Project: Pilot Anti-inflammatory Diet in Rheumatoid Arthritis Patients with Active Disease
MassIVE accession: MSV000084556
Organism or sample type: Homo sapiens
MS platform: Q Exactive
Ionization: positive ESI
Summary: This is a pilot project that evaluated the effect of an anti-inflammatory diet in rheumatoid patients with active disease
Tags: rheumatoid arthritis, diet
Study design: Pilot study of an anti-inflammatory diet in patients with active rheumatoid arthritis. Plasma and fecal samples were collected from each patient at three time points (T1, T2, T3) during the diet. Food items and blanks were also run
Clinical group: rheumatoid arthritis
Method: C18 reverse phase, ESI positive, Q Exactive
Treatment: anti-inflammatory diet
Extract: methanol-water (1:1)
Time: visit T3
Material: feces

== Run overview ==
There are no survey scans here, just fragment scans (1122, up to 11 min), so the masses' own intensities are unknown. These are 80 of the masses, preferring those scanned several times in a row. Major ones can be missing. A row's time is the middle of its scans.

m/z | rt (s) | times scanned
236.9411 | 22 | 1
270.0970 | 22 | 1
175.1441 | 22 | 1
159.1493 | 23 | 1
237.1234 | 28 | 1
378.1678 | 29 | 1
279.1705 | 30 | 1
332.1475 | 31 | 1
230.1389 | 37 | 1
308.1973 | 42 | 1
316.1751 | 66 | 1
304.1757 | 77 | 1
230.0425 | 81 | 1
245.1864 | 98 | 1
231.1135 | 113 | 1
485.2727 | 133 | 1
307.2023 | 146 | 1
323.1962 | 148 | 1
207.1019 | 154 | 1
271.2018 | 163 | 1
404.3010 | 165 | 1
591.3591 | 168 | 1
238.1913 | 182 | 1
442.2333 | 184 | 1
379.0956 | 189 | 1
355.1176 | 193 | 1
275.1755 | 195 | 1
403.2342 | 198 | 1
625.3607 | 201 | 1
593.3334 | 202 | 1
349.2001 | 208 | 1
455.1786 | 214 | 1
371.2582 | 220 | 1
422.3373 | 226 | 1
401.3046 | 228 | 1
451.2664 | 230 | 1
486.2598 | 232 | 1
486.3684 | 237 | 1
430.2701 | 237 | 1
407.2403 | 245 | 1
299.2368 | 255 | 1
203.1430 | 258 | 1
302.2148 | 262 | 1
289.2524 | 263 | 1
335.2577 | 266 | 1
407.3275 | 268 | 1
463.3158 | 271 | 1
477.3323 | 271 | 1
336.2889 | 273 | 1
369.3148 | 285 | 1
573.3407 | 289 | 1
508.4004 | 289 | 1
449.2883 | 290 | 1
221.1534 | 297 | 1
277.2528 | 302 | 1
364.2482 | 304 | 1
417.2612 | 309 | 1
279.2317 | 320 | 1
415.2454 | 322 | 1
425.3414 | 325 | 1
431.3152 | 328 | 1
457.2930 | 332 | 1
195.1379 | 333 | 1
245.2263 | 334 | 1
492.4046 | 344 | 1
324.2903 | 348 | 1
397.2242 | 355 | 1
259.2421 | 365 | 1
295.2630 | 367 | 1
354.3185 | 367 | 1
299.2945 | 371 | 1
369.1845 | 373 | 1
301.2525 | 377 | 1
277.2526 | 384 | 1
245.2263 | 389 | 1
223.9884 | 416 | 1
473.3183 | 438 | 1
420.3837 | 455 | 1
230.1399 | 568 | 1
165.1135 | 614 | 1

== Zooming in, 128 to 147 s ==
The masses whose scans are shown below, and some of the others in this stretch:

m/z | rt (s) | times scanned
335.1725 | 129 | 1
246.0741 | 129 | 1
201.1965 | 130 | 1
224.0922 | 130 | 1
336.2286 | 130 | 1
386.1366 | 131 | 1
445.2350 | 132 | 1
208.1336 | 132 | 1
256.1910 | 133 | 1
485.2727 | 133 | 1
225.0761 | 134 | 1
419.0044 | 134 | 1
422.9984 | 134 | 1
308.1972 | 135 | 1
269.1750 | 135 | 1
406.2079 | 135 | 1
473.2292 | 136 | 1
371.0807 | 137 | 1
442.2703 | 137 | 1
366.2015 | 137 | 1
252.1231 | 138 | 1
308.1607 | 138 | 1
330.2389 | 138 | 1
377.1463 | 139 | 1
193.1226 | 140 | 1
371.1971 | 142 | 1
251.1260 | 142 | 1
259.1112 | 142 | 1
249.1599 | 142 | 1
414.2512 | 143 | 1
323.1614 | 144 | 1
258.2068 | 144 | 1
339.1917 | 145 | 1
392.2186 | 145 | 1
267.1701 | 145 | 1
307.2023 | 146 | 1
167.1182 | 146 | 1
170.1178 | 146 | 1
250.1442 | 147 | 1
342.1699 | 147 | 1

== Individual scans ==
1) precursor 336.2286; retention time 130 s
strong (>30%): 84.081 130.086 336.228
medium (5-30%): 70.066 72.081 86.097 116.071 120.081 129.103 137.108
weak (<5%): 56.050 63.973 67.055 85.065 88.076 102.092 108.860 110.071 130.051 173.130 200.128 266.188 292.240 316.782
Ranked ion formulas (unconfirmed): C18H30N3O3+, score 0.69. The first would be C18H29N3O3 as [M+H]+. Under C18H30N3O3+: fragments: 292.240 C17H30N3O+, 200.128 C10H18NO3+, 173.130 C8H17N2O2+, 137.108 C8H13N2+, 130.086 C6H12NO2+, 130.051 C5H8NO3+, 129.103 C6H13N2O+, 120.081 C8H10N+, 116.071 C5H10NO2+, 110.071 C5H8N3+, 102.092 C5H12NO+, 88.076 C4H10NO+, 86.097 C5H12N+, 85.065 C5H9O+, 84.081 C5H10N+, 72.081 C4H10N+, 70.066 C4H8N+, 67.055 C5H7+, 56.050 C3H6N+.

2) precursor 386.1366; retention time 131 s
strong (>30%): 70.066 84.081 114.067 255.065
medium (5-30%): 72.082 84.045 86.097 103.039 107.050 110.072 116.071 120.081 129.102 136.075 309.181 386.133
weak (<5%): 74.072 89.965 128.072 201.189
Small ions: 129.102 C6H13N2O+, 120.081 C8H10N+, 116.071 C5H10NO2+, 114.067 C4H8N3O+, 110.072 C5H8N3+, 107.050 C7H7O+, 103.039 C4H7O3+, 86.097 C5H12N+, 84.081 C5H10N+, 84.045 C4H6NO+, 72.082 C4H10N+, 70.066 C4H8N+.

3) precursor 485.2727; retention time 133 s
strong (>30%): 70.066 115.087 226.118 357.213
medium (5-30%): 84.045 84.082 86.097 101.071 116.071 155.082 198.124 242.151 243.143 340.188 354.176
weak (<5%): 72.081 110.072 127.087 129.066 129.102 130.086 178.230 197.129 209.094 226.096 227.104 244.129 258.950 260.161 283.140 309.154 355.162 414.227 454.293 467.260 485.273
C21H37N6O7+; most likely C21H36N6O7 as [M+H]+. No structure assigned. Confidence 0.94. Likely class: Polypeptides.
Peaks:
  m/z 485.273 precursor
  m/z 357.213 C16H29N4O5+
  m/z 340.188 C16H26N3O5+
  m/z 283.140 C12H19N4O4+
  m/z 260.161 C11H22N3O4+
  m/z 244.129 C10H18N3O4+
  m/z 242.151 C11H20N3O3+
  m/z 226.118 C10H16N3O3+
  m/z 198.124 C9H16N3O2+
  m/z 197.129 C10H17N2O2+
  m/z 155.082 C7H11N2O2+
  m/z 127.087 C6H11N2O+
  m/z 116.071 C5H10NO2+
  m/z 115.087 C5H11N2O+
  m/z 101.071 C4H9N2O+
  m/z 86.097 C5H12N+
  m/z 84.082 C5H10N+
  m/z 84.045 C4H6NO+
  m/z 70.066 C4H8N+

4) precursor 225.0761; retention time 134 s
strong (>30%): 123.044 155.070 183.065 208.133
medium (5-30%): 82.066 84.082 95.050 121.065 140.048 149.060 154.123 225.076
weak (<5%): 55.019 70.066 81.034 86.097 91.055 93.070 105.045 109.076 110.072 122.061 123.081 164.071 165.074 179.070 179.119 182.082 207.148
C11H13O5+; most likely C11H12O5 as [M+H]+. No structure assigned. Confidence 0.86.
Peaks:
  m/z 225.076 precursor
  m/z 183.065 C9H11O4+ (loss of C2H2O)
  m/z 179.070 C10H11O3+ (loss of CH2O2)
  m/z 155.070 C8H11O3+ (loss of C3H2O2)
  m/z 149.060 C9H9O2+ (loss of C2H4O3)
  m/z 123.044 C7H7O2+
  m/z 121.065 C8H9O+
  m/z 95.050 C6H7O+
Candidates for C11H12O5 [M+H]+, with the chance of each:
  0.45 COc1cc(C=O)cc(OC)c1OC(C)=O
  0.55 not listed

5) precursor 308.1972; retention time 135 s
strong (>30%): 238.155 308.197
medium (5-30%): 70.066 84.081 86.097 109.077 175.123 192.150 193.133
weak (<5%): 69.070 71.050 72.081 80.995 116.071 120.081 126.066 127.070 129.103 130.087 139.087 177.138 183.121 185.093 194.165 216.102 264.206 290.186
Best ion formula, uncertain: C16H26N3O3+. This spectrum alone may not be enough to confirm it. Confidence 0.76.
Peaks:
  m/z 308.197 precursor
  m/z 290.186 C16H24N3O2+ (loss of H2O)
  m/z 238.155 C12H20N3O2+ (loss of C4H6O)
  m/z 216.102 C13H14NO2+
  m/z 194.165 C11H20N3+
  m/z 193.133 C11H17N2O+
  m/z 192.150 C11H18N3+
  m/z 185.093 C8H13N2O3+
  m/z 177.138 C11H17N2+
  m/z 175.123 C11H15N2+
  m/z 139.087 C7H11N2O+
  m/z 130.087 C6H12NO2+
  m/z 129.103 C6H13N2O+
  m/z 126.066 C5H8N3O+
  m/z 120.081 C8H10N+
  m/z 116.071 C5H10NO2+
  m/z 109.077 C6H9N2+
  m/z 86.097 C5H12N+
  m/z 84.081 C5H10N+
  m/z 72.081 C4H10N+
  m/z 71.050 C4H7O+
  m/z 70.066 C4H8N+
  m/z 69.070 C5H9+

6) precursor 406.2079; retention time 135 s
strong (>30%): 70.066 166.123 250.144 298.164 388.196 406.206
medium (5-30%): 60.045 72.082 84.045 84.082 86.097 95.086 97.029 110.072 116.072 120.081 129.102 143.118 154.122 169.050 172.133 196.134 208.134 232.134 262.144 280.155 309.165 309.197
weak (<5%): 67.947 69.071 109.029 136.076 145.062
Small ions: 172.133 C9H18NO2+, 166.123 C10H16NO+, 143.118 C7H15N2O+, 120.081 C8H10N+, 116.072 C5H10NO2+, 110.072 C5H8N3+, 97.029 C5H5O2+, 95.086 C7H11+, 86.097 C5H12N+, 84.082 C5H10N+, 84.045 C4H6NO+, 72.082 C4H10N+, 70.066 C4H8N+, 60.045 C2H6NO+.

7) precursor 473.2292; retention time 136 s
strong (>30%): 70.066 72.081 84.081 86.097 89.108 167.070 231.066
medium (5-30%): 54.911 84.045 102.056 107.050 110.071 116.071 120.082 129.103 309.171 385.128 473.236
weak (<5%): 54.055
Ranked ion formulas (unconfirmed): C25H33N2O7+, score 0.23. Small ions: 129.103 C6H13N2O+, 120.082 C8H10N+, 116.071 C5H10NO2+, 110.071 C5H8N3+, 107.050 C7H7O+, 89.108 C4H13N2+, 86.097 C5H12N+, 84.081 C5H10N+, 84.045 C4H6NO+, 72.081 C4H10N+, 70.066 C4H8N+.

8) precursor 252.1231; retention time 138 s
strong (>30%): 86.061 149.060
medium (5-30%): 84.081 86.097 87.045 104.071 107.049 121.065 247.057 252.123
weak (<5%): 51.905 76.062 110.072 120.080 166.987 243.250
C13H18NO4+; most likely C13H17NO4 as [M+H]+. No structure assigned. Confidence 0.92. Likely class: Carboxylic acids and derivatives.
Peaks:
  m/z 252.123 precursor
  m/z 149.060 C9H9O2+
  m/z 121.065 C8H9O+
  m/z 107.049 C7H7O+
  m/z 104.071 C4H10NO2+
  m/z 87.045 C4H7O2+
  m/z 86.097 C5H12N+
  m/z 86.061 C4H8NO+
  m/z 84.081 C5H10N+
Candidates for C13H17NO4 [M+H]+, with the chance of each:
  0.21 O=C(O)CCCNC(=O)CCc1ccc(O)cc1 (in silico)
  0.79 not listed

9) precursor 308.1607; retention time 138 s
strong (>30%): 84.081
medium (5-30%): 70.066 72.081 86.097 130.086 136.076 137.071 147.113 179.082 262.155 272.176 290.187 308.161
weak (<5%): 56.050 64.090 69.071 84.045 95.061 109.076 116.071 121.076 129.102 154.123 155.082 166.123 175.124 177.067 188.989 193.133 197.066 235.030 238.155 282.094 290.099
Ion formula C15H22N3O4+; adduct and structure open. Confidence 0.99.
Peaks:
  m/z 308.161 precursor
  m/z 262.155 C14H20N3O2+ (loss of CH2O2)
  m/z 238.155 C12H20N3O2+ (loss of C3H2O2)
  m/z 179.082 C9H11N2O2+
  m/z 177.067 C9H9N2O2+
  m/z 155.082 C7H11N2O2+
  m/z 147.113 C6H15N2O2+
  m/z 137.071 C7H9N2O+
  m/z 136.076 C8H10NO+
  m/z 130.086 C6H12NO2+
  m/z 129.102 C6H13N2O+
  m/z 109.076 C6H9N2+
  m/z 86.097 C5H12N+
  m/z 84.081 C5H10N+
  m/z 72.081 C4H10N+
  m/z 70.066 C4H8N+

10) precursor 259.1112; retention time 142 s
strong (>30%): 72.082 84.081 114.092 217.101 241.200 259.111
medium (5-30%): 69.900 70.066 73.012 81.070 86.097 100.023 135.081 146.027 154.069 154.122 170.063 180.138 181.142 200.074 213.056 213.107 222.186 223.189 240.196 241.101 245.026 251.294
C11H19N2O3S+; most likely C11H18N2O3S as [M+H]+. No structure assigned. Confidence 0.72.
Peaks:
  m/z 259.111 precursor
  m/z 241.101 C11H17N2O2S+ (loss of H2O)
  m/z 217.101 C9H17N2O2S+ (loss of C2H2O)
  m/z 213.107 C10H17N2OS+ (loss of CH2O2)
  m/z 200.074 C9H14NO2S+ (loss of C2H5NO)
  m/z 180.138 C11H18NO+ (loss of HNO2S)
  m/z 170.063 C8H12NOS+ (loss of C3H7NO2)
  m/z 154.122 C9H16NO+
  m/z 154.069 C8H12NS+
  m/z 146.027 C5H8NO2S+
  m/z 135.081 C9H11O+
  m/z 114.092 C6H12NO+
  m/z 100.023 C4H6NS+
  m/z 86.097 C5H12N+
  m/z 84.081 C5H10N+
  m/z 81.070 C6H9+
  m/z 73.012 C3H5S+
  m/z 72.082 C4H10N+
  m/z 70.066 C4H8N+

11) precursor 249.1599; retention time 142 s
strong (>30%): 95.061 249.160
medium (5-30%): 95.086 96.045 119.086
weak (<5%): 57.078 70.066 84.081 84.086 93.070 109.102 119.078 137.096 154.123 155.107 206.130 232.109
C14H21N2O2+; most likely C14H20N2O2 as [M+H]+. No structure assigned. Confidence 0.94.
Peaks:
  m/z 249.160 precursor
  m/z 154.123 C9H16NO+ (loss of C5H5NO)
  m/z 137.096 C9H13O+
  m/z 119.086 C9H11+
  m/z 109.102 C8H13+
  m/z 96.045 C5H6NO+
  m/z 95.086 C7H11+
  m/z 95.061 C5H7N2+
  m/z 84.081 C5H10N+
  m/z 70.066 C4H8N+

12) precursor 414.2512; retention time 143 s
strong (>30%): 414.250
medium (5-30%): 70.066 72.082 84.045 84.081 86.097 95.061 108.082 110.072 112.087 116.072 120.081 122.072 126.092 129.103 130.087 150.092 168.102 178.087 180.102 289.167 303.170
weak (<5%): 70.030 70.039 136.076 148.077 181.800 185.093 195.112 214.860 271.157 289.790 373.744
Small ions: 150.092 C9H12NO+, 136.076 C8H10NO+, 130.087 C6H12NO2+, 129.103 C6H13N2O+, 126.092 C7H12NO+, 122.072 C6H8N3+, 120.081 C8H10N+, 116.072 C5H10NO2+, 112.087 C5H10N3+, 110.072 C5H8N3+, 108.082 C7H10N+, 95.061 C5H7N2+, 86.097 C5H12N+, 84.081 C5H10N+, 84.045 C4H6NO+, 72.082 C4H10N+, 70.066 C4H8N+.

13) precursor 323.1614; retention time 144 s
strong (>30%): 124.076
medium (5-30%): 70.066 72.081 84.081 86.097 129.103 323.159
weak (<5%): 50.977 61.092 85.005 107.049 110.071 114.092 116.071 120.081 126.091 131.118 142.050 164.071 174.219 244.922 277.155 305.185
Best ion formula, uncertain: C16H23N2O5+. This scan alone may not settle the call. Confidence 0.66.
Peaks:
  m/z 323.159 precursor
  m/z 129.103 C6H13N2O+
  m/z 124.076 C7H10NO+
  m/z 86.097 C5H12N+
  m/z 84.081 C5H10N+
  m/z 72.081 C4H10N+
  m/z 70.066 C4H8N+

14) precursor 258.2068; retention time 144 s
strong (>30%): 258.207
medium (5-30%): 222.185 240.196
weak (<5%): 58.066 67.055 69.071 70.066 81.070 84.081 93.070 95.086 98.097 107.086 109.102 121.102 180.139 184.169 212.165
C14H28NO3+; most likely C14H27NO3 as [M+H]+. No structure assigned. Confidence 0.92.
Peaks:
  m/z 258.207 precursor
  m/z 240.196 C14H26NO2+ (loss of H2O)
  m/z 222.185 C14H24NO+ (loss of 2 H2O)
  m/z 180.139 C11H18NO+
  m/z 109.102 C8H13+
  m/z 98.097 C6H12N+
  m/z 95.086 C7H11+
  m/z 81.070 C6H9+
  m/z 70.066 C4H8N+
Candidates for C14H27NO3 [M+H]+, with the chance of each:
  0.21 CC1NC(CCCCCCCC(=O)O)CCC1O
  0.79 not listed

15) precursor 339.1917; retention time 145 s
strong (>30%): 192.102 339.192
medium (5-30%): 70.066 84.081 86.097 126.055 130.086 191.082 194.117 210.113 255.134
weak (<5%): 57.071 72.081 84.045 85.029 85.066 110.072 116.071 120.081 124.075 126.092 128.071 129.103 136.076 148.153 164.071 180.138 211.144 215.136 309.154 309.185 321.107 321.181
Best ion formula, uncertain: C17H27N2O5+. Confidence 0.51.
Peaks:
  m/z 339.192 precursor
  m/z 321.181 C17H25N2O4+ (loss of H2O)
  m/z 255.134 C12H19N2O4+ (loss of C5H8O)
  m/z 211.144 C11H19N2O2+
  m/z 210.113 C11H16NO3+
  m/z 194.117 C11H16NO2+
  m/z 192.102 C11H14NO2+
  m/z 191.082 C10H11N2O2+
  m/z 180.138 C11H18NO+
  m/z 164.071 C9H10NO2+
  m/z 136.076 C8H10NO+
  m/z 130.086 C6H12NO2+
  m/z 129.103 C6H13N2O+
  m/z 128.071 C6H10NO2+
  m/z 126.092 C7H12NO+
  m/z 126.055 C6H8NO2+
  m/z 120.081 C8H10N+
  m/z 116.071 C5H10NO2+
  m/z 86.097 C5H12N+
  m/z 85.066 C5H9O+
  m/z 84.081 C5H10N+
  m/z 84.045 C4H6NO+
  m/z 72.081 C4H10N+
  m/z 70.066 C4H8N+
  m/z 57.071 C4H9+

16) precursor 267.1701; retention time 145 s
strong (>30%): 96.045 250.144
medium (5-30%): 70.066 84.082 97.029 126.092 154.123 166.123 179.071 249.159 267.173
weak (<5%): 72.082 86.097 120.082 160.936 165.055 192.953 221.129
Ion formula C14H23N2O3+; adduct and structure open. Confidence 0.94.
Peaks:
  m/z 267.173 precursor
  m/z 250.144 C14H20NO3+ (loss of NH3)
  m/z 249.159 C14H21N2O2+ (loss of H2O)
  m/z 179.071 C10H11O3+ (loss of C4H12N2)
  m/z 166.123 C10H16NO+
  m/z 154.123 C9H16NO+
  m/z 126.092 C7H12NO+
  m/z 120.082 C8H10N+
  m/z 97.029 C5H5O2+
  m/z 96.045 C5H6NO+
  m/z 84.082 C5H10N+
  m/z 72.082 C4H10N+
  m/z 70.066 C4H8N+

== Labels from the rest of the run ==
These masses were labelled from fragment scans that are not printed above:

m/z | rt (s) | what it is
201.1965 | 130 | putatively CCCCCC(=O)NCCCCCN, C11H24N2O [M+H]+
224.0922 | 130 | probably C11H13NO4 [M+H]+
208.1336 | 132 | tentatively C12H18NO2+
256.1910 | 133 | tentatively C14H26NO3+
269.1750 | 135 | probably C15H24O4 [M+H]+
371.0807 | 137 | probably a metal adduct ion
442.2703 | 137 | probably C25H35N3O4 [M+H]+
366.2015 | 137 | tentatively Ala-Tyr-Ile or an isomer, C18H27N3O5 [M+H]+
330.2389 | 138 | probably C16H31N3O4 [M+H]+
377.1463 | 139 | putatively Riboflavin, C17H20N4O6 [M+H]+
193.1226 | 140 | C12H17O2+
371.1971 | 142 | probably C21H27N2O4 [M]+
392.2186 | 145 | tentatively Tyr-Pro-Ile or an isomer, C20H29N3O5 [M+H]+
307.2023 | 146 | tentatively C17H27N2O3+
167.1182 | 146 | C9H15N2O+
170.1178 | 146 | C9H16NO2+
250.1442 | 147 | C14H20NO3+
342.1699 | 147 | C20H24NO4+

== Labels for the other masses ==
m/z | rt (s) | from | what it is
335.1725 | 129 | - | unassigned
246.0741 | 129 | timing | probably [M+Na]+ of the molecule that gives 224.0922 (C11H13NO4)
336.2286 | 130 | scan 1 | unassigned
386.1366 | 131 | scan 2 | unassigned
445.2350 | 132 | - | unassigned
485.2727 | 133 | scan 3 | probably C21H36N6O7 [M+H]+
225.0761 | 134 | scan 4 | probably C11H12O5 [M+H]+
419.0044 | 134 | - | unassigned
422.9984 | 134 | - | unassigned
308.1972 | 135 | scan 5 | tentatively C16H26N3O3+
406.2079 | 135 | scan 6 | unassigned
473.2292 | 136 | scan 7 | unassigned
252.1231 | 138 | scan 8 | probably C13H17NO4 [M+H]+
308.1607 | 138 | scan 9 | C15H22N3O4+
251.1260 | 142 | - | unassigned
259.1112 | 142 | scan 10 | probably C11H18N2O3S [M+H]+
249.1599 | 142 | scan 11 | probably C14H20N2O2 [M+H]+
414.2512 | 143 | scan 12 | unassigned
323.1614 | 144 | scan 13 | tentatively C16H23N2O5+
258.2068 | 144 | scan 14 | probably C14H27NO3 [M+H]+
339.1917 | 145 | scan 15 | tentatively C17H27N2O5+
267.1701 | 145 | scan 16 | C14H23N2O3+

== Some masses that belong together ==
- At 130 s, 2 masses probably come from one molecule, C11H13NO4: 224.0922 [M+H]+ and 246.0741 [M+Na]+.